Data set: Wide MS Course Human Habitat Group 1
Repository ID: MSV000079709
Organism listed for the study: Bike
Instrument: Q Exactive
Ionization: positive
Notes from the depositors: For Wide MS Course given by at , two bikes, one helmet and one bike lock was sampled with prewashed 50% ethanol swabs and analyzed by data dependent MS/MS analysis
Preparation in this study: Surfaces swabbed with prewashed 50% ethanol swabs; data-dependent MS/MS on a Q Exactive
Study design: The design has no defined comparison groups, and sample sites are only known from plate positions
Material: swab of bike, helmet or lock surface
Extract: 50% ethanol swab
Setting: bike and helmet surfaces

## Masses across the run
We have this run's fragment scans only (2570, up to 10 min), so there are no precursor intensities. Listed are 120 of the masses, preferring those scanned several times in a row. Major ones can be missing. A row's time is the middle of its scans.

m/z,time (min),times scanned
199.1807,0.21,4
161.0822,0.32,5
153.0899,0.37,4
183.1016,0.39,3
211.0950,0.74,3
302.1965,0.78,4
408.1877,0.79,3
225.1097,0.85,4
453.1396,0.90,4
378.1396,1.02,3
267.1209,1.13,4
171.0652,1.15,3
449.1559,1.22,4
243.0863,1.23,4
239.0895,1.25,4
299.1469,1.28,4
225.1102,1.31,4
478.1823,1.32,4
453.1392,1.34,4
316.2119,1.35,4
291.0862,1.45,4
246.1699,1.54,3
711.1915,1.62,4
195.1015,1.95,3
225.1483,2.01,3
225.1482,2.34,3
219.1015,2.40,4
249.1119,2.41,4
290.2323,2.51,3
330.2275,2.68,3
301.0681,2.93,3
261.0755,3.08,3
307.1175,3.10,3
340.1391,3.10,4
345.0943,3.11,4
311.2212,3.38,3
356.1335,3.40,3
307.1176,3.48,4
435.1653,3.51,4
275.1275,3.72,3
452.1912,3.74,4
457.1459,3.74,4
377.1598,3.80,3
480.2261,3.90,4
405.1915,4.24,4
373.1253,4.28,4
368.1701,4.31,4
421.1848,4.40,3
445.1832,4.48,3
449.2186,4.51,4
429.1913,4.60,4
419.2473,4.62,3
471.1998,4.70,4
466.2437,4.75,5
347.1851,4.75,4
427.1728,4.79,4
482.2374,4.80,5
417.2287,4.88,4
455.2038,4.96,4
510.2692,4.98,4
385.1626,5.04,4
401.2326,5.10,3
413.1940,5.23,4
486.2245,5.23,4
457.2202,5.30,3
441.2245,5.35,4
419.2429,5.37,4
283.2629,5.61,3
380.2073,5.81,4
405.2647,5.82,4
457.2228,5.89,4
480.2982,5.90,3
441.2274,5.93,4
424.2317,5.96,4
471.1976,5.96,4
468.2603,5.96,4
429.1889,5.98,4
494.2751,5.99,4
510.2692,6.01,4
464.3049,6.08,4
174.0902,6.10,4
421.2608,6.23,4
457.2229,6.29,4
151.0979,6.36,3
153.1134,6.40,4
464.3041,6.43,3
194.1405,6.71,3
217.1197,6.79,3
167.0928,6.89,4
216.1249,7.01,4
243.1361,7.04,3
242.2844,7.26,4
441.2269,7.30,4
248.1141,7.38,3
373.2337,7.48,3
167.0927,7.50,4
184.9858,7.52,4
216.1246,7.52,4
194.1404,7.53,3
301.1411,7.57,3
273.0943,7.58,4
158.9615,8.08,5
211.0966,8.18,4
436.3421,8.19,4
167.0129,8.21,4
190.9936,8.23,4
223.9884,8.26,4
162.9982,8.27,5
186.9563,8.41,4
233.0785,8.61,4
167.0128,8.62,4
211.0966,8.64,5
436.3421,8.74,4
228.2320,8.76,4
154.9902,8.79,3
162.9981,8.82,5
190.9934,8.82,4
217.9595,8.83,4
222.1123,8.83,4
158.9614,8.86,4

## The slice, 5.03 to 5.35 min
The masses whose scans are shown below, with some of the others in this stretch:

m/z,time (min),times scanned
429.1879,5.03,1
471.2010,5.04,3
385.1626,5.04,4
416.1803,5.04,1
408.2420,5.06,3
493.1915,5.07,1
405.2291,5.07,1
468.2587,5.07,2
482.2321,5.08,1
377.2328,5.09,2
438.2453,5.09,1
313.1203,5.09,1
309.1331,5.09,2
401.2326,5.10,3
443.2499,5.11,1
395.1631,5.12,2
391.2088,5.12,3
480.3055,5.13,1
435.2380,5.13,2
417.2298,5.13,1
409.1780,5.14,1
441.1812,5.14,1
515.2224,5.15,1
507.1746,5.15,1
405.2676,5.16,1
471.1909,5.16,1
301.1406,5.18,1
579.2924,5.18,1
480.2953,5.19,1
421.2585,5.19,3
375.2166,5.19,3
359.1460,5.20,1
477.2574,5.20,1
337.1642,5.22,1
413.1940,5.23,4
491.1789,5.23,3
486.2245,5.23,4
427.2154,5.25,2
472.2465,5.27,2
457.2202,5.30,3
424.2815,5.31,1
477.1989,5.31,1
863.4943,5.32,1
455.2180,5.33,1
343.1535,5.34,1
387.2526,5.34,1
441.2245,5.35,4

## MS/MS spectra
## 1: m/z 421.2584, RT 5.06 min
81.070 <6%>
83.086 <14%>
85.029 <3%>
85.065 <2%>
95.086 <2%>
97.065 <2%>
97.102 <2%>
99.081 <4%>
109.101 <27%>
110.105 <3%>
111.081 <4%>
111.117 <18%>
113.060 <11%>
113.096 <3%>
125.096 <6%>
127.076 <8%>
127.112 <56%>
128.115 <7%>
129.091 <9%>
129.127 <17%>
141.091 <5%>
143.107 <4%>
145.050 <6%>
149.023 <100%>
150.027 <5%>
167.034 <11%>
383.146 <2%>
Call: The ion is C24H37O6+. (p = 0.94).
Annotated peaks: 81.070: C6H9+; 83.086: C6H11+; 109.101: C8H13+; 111.081: C7H11O+; 111.117: C8H15+; 113.060: C6H9O2+; 127.076: C7H11O2+; 127.112: C8H15O+; 129.091: C7H13O2+; 129.127: C8H17O+; 141.091: C8H13O2+; 145.050: C6H9O4+; 167.034: C8H7O4+

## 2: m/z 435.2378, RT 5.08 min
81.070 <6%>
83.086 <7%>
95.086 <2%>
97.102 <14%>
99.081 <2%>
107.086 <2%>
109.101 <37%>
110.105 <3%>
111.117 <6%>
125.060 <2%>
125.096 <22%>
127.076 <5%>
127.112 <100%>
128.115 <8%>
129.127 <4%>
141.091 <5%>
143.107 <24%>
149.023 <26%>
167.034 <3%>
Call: Best ion formula, uncertain: C24H35O7+. Another ion of the same compound would help confirm this. (p = 0.73).
Annotated peaks: 81.070: C6H9+; 83.086: C6H11+; 97.102: C7H13+; 109.101: C8H13+; 111.117: C8H15+; 127.076: C7H11O2+; 127.112: C8H15O+; 129.127: C8H17O+; 141.091: C8H13O2+; 143.107: C8H15O2+

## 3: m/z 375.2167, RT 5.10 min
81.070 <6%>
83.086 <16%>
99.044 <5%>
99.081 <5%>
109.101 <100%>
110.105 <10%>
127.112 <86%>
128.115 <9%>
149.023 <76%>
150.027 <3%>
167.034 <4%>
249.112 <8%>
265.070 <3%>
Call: The ion is C22H31O5+. (p = 0.96).
Annotated peaks: 81.070: C6H9+; 83.086: C6H11+; 99.044: C5H7O2+; 99.081: C6H11O+; 109.101: C8H13+; 127.112: C8H15O+; 249.112: C14H17O4+

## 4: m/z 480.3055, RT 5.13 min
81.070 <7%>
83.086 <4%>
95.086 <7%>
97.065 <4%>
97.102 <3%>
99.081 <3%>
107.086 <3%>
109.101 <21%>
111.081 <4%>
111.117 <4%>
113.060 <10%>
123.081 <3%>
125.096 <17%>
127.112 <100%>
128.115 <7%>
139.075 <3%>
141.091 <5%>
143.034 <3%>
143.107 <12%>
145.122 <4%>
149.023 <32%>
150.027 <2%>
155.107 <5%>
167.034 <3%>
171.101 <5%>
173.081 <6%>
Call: Fragments with one fitting formula: 155.107 C9H15O2+, 143.107 C8H15O2+, 127.112 C8H15O+, 113.060 C6H9O2+, 109.101 C8H13+, 95.086 C7H11+, 81.070 C6H9+.

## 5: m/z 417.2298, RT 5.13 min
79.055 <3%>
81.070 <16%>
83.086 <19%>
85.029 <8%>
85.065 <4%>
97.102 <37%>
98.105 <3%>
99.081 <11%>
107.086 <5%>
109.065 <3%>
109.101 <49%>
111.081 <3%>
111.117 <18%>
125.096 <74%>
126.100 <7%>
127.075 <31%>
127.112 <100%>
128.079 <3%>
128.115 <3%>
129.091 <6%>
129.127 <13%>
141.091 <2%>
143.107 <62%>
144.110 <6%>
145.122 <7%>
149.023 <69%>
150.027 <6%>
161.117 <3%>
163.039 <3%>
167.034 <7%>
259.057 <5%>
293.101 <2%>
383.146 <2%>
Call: Fragments with one fitting formula: 145.122 C8H17O2+, 143.107 C8H15O2+, 129.127 C8H17O+, 129.091 C7H13O2+, 127.112 C8H15O+, 127.075 C7H11O2+, 111.117 C8H15+, 109.101 C8H13+, 107.086 C8H11+, 99.081 C6H11O+, 97.102 C7H13+, 85.029 C4H5O2+, 83.086 C6H11+, 81.070 C6H9+. Formula candidates: C23H34N2O3P+, score 0.48.

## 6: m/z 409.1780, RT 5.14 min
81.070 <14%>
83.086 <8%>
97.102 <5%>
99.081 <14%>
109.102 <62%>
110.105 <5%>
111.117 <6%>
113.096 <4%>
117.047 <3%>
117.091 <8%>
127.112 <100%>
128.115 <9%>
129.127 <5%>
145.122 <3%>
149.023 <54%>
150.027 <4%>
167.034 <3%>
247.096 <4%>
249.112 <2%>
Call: Fragments with one fitting formula: 127.112 C8H15O+, 117.091 C6H13O2+, 111.117 C8H15+, 109.102 C8H13+, 99.081 C6H11O+, 83.086 C6H11+, 81.070 C6H9+.

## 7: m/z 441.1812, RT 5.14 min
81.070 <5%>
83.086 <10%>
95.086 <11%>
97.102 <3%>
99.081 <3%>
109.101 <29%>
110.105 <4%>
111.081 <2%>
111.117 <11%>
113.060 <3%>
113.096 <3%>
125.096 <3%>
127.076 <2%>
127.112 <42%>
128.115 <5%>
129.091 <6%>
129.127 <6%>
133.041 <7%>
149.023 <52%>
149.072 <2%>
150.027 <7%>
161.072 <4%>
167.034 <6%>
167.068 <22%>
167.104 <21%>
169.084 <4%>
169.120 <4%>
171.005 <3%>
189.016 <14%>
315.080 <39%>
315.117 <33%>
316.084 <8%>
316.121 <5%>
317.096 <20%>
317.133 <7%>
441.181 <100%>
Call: Fragments with one fitting formula: 129.127 C8H17O+, 129.091 C7H13O2+, 127.112 C8H15O+, 113.096 C7H13O+, 113.060 C6H9O2+, 111.117 C8H15+, 109.101 C8H13+, 99.081 C6H11O+, 97.102 C7H13+, 95.086 C7H11+, 83.086 C6H11+, 81.070 C6H9+.

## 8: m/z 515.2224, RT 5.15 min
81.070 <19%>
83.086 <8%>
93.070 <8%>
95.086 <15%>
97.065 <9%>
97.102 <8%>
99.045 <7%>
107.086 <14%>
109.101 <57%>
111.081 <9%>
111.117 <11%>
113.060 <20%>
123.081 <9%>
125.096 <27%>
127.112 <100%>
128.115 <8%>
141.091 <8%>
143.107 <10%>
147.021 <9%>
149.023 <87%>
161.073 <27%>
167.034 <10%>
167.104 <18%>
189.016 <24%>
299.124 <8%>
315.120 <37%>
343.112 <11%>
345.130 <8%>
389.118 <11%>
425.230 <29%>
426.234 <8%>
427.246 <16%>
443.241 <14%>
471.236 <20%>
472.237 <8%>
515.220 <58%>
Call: Fragments with one fitting formula: 143.107 C8H15O2+, 141.091 C8H13O2+, 127.112 C8H15O+, 113.060 C6H9O2+, 111.117 C8H15+, 111.081 C7H11O+, 109.101 C8H13+, 107.086 C8H11+, 99.045 C5H7O2+, 97.102 C7H13+, 97.065 C6H9O+, 95.086 C7H11+, 93.070 C7H9+, 83.086 C6H11+, 81.070 C6H9+.

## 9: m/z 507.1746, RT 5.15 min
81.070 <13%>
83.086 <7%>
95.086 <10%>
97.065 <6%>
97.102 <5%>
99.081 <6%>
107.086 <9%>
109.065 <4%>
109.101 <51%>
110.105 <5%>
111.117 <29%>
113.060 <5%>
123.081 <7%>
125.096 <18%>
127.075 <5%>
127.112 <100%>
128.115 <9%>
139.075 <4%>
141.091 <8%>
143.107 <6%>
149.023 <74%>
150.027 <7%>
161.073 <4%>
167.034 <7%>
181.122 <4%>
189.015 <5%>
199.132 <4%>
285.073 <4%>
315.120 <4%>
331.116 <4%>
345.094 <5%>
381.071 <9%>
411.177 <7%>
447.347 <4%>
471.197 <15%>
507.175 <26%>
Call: Neutral losses: HCl to 471.197. Fragments with one fitting formula: 143.107 C8H15O2+, 141.091 C8H13O2+, 127.112 C8H15O+, 127.075 C7H11O2+, 111.117 C8H15+, 109.101 C8H13+, 107.086 C8H11+, 99.081 C6H11O+, 97.102 C7H13+, 97.065 C6H9O+, 95.086 C7H11+, 83.086 C6H11+, 81.070 C6H9+.

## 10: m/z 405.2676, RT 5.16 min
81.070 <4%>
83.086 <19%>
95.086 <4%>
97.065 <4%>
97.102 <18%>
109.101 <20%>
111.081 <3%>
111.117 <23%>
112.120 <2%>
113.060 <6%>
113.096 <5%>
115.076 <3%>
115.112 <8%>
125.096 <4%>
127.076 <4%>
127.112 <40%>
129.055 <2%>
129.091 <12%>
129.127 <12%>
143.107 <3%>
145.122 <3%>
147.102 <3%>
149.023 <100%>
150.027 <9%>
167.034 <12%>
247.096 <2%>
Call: Fragments with one fitting formula: 129.127 C8H17O+, 129.091 C7H13O2+, 127.112 C8H15O+, 115.112 C7H15O+, 113.096 C7H13O+, 113.060 C6H9O2+, 111.117 C8H15+, 109.101 C8H13+, 97.102 C7H13+, 83.086 C6H11+. Formula candidates: C21H41O5S+, score 0.14.

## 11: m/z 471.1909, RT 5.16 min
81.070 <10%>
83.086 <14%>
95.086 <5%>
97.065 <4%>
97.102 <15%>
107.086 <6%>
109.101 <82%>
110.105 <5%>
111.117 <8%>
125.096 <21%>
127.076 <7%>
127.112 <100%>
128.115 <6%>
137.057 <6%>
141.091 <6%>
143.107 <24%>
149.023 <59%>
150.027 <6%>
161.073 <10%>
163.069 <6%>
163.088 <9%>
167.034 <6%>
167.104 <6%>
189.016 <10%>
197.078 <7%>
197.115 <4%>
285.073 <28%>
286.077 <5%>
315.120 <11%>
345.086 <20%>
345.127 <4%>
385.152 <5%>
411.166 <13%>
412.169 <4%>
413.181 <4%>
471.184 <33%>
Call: Fragments with one fitting formula: 143.107 C8H15O2+, 141.091 C8H13O2+, 127.112 C8H15O+, 127.076 C7H11O2+, 111.117 C8H15+, 109.101 C8H13+, 107.086 C8H11+, 97.102 C7H13+, 95.086 C7H11+, 83.086 C6H11+, 81.070 C6H9+.

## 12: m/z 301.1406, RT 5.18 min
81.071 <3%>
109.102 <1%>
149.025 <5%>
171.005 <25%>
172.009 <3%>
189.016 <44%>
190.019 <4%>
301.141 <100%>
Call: Tentatively MEHP, CCCCC(CC)COC(=O)c1ccccc1C(=O)O (C16H22O4, [M+Na]+). (p = 0.60). Likely class: Benzene and substituted derivatives.
Ranked candidates for C16H22O4 [M+Na]+: MEHP, CCCCC(CC)COC(=O)c1ccccc1C(=O)O, p=0.60; Octyl hydrogen phthalate, CCCCCCCCOC(=O)c1ccccc1C(=O)O, p=0.03; Dibutyl phthalate, CCCCOC(=O)c1ccccc1C(=O)OCCCC, p=0.03; something else, p=0.34
Annotated peaks: 189.016: C8H6NaO4+; 301.141: C16H22NaO4+ (precursor)

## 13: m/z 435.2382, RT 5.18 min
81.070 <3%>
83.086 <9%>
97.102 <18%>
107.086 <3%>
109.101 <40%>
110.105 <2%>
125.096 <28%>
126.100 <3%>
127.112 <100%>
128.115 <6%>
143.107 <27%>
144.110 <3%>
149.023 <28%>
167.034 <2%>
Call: Best ion formula, uncertain: C24H35O7+. Another ion of the same compound would help confirm this. (p = 0.69).
Annotated peaks: 83.086: C6H11+; 97.102: C7H13+; 109.101: C8H13+; 127.112: C8H15O+; 143.107: C8H15O2+

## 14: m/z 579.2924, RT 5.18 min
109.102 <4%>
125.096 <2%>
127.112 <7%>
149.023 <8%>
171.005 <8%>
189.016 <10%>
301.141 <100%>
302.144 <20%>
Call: Appears at about the same time as scan 12, and together they fit one molecule, C16H22O4, as [M+Na]+ there and [2M+Na]+ here. So this ion is probably C32H44NaO8+.
Annotated peaks: 109.102: C8H13+; 127.112: C8H15O+; 189.016: C8H6NaO4+; 301.141: C16H22NaO4+

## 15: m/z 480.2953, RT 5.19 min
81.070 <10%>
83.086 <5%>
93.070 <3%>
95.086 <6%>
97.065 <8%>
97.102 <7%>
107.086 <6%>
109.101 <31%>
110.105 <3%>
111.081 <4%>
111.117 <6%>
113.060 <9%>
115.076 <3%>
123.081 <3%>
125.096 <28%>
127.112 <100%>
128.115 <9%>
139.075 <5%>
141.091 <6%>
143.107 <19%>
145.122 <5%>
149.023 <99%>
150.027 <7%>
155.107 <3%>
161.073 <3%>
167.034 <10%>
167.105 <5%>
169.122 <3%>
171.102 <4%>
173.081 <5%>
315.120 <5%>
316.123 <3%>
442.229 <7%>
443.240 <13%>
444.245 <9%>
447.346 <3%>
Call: Formula candidates: C26H42NO7+, score 0.66. Assuming C26H42NO7+: assigned ions: 173.081 C8H13O4+, 171.102 C9H15O3+, 167.034 C8H7O4+, 145.122 C8H17O2+, 143.107 C8H15O2+, 141.091 C8H13O2+, 139.075 C8H11O2+, 127.112 C8H15O+, 113.060 C6H9O2+, 111.117 C8H15+, 111.081 C7H11O+, 109.101 C8H13+, 107.086 C8H11+, 97.102 C7H13+, 97.065 C6H9O+, 95.086 C7H11+, 83.086 C6H11+, 81.070 C6H9+.

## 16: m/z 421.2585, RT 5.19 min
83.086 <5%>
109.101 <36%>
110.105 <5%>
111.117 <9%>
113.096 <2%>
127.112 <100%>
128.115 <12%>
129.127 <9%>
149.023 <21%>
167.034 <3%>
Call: C24H37O6+; most likely C24H36O6 as [M+H]+. No structure assigned. (p = 0.76).
Annotated peaks: 83.086: C6H11+; 109.101: C8H13+; 111.117: C8H15+; 127.112: C8H15O+; 129.127: C8H17O+

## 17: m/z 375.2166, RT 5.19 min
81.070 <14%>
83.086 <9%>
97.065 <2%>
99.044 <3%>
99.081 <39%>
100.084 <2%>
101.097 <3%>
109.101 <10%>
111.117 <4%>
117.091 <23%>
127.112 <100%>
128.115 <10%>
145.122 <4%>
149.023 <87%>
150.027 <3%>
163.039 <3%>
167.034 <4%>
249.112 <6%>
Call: The ion is C22H31O5+. (p = 0.96).
Annotated peaks: 81.070: C6H9+; 83.086: C6H11+; 99.081: C6H11O+; 109.101: C8H13+; 111.117: C8H15+; 117.091: C6H13O2+; 127.112: C8H15O+; 145.122: C8H17O2+; 167.034: C8H7O4+; 249.112: C14H17O4+

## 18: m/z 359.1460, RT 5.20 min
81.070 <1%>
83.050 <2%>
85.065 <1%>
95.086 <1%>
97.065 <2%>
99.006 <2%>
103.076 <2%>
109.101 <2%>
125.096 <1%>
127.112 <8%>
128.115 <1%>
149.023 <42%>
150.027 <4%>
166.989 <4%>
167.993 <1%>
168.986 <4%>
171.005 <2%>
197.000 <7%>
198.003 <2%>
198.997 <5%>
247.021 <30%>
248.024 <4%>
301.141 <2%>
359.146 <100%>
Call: C18H24NaO6+; most likely C18H24O6 as [M+Na]+. No structure assigned. (p = 0.99). Likely class: Benzene and substituted derivatives.
Ranked candidates for C18H24O6 [M+Na]+: CCCCC(CC)COC(=O)c1ccccc1C(=O)OCC(=O)O (in silico), p=0.11; CCCCCCCCOC(=O)c1ccccc1C(=O)OCC(=O)O (in silico), p=0.08; Butylphthalyl butylglycolate, CCCCOC(=O)COC(=O)c1ccccc1C(=O)OCCCC, p=0.04; something else, p=0.77
Annotated peaks: 83.050: C5H7O+; 97.065: C6H9O+; 99.006: C2H4NaO3+; 109.101: C8H13+; 127.112: C8H15O+; 247.021: C10H8NaO6+; 301.141: C16H22NaO4+ (loss of C2H2O2); 359.146: C18H24NaO6+ (precursor)

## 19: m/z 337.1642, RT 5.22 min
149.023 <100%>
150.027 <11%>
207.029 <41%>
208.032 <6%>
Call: Elutes with scan 18, and the two masses fit one molecule, C18H24O6, as [M+Na]+ there and [M+H]+ here. [M+H]+ of C18H24O6; probably Butylphthalyl butylglycolate, CCCCOC(=O)COC(=O)c1ccccc1C(=O)OCCCC or a near isomer. (p = 0.85). Likely class: Benzene and substituted derivatives.
Ranked candidates for C18H24O6 [M+H]+: Butylphthalyl butylglycolate, CCCCOC(=O)COC(=O)c1ccccc1C(=O)OCCCC, p=0.21; CCCCC(CC)COC(=O)c1ccccc1C(=O)OCC(=O)O (in silico), p=0.03; something else, p=0.76
Annotated peaks: 207.029: C10H7O5+

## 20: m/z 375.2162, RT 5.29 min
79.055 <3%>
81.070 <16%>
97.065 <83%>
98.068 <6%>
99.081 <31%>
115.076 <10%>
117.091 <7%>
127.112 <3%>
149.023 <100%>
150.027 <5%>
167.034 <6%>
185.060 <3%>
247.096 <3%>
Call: C22H31O5+; most likely C22H30O5 as [M+H]+. No structure assigned. (p = 0.87).
Annotated peaks: 81.070: C6H9+; 97.065: C6H9O+; 99.081: C6H11O+; 115.076: C6H11O2+; 117.091: C6H13O2+; 167.034: C8H7O4+

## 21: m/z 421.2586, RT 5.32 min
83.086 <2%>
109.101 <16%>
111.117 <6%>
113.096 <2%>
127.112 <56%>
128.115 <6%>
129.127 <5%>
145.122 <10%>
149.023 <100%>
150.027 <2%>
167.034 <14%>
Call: C24H37O6+; most likely C24H36O6 as [M+H]+. No structure assigned. (p = 0.75).
Annotated peaks: 109.101: C8H13+; 111.117: C8H15+; 127.112: C8H15O+; 129.127: C8H17O+; 145.122: C8H17O2+; 167.034: C8H7O4+

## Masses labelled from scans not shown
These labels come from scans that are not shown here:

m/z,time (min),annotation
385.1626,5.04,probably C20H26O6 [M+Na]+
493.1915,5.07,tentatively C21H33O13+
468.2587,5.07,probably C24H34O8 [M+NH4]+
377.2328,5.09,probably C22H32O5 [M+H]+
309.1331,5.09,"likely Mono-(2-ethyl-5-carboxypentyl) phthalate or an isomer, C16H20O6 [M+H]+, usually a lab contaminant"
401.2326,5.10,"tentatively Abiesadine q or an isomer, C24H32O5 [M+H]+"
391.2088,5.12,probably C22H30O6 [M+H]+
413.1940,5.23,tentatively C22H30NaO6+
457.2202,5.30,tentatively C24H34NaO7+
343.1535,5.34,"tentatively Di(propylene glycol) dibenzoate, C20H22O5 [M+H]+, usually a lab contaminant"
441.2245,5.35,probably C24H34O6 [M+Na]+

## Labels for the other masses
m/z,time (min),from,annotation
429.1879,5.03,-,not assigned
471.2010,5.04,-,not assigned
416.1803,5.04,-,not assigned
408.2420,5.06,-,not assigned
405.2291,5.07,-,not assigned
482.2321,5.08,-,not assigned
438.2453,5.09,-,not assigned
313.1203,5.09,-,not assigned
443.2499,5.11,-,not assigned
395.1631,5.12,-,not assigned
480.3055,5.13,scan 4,not assigned
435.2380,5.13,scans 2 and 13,tentatively C24H35O7+
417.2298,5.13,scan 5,not assigned
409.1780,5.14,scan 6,not assigned
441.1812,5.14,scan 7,not assigned
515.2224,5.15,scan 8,not assigned
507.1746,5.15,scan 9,not assigned
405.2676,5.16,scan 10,not assigned
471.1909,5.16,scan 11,not assigned
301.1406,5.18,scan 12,"tentatively MEHP, C16H22O4 [M+Na]+, usually a lab contaminant"
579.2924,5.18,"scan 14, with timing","probably [2M+Na]+ of the molecule that gives 301.1406 (tentatively MEHP), usually a lab contaminant"
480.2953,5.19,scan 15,not assigned
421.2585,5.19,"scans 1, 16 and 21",probably C24H36O6 [M+H]+
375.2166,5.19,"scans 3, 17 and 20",probably C22H30O5 [M+H]+
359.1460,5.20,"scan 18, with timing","probably [M+Na]+ of the molecule that gives 337.1642 (likely Butylphthalyl butylglycolate or an isomer), usually a lab contaminant"
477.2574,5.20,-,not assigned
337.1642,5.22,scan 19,"likely Butylphthalyl butylglycolate or an isomer, C18H24O6 [M+H]+, usually a lab contaminant"
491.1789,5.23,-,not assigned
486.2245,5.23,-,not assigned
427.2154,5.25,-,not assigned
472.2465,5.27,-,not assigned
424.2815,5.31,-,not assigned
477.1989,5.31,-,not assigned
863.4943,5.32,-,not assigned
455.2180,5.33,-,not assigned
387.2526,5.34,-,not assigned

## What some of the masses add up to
- At 5.18 min, 2 masses probably come from one molecule, tentatively MEHP (C16H22O4), usually a lab contaminant: 301.1406 [M+Na]+ and 579.2924 [2M+Na]+.
- At 5.22 min, 2 masses probably come from one molecule, likely Butylphthalyl butylglycolate or an isomer (C18H24O6), usually a lab contaminant: 337.1642 [M+H]+ and 359.1460 [M+Na]+.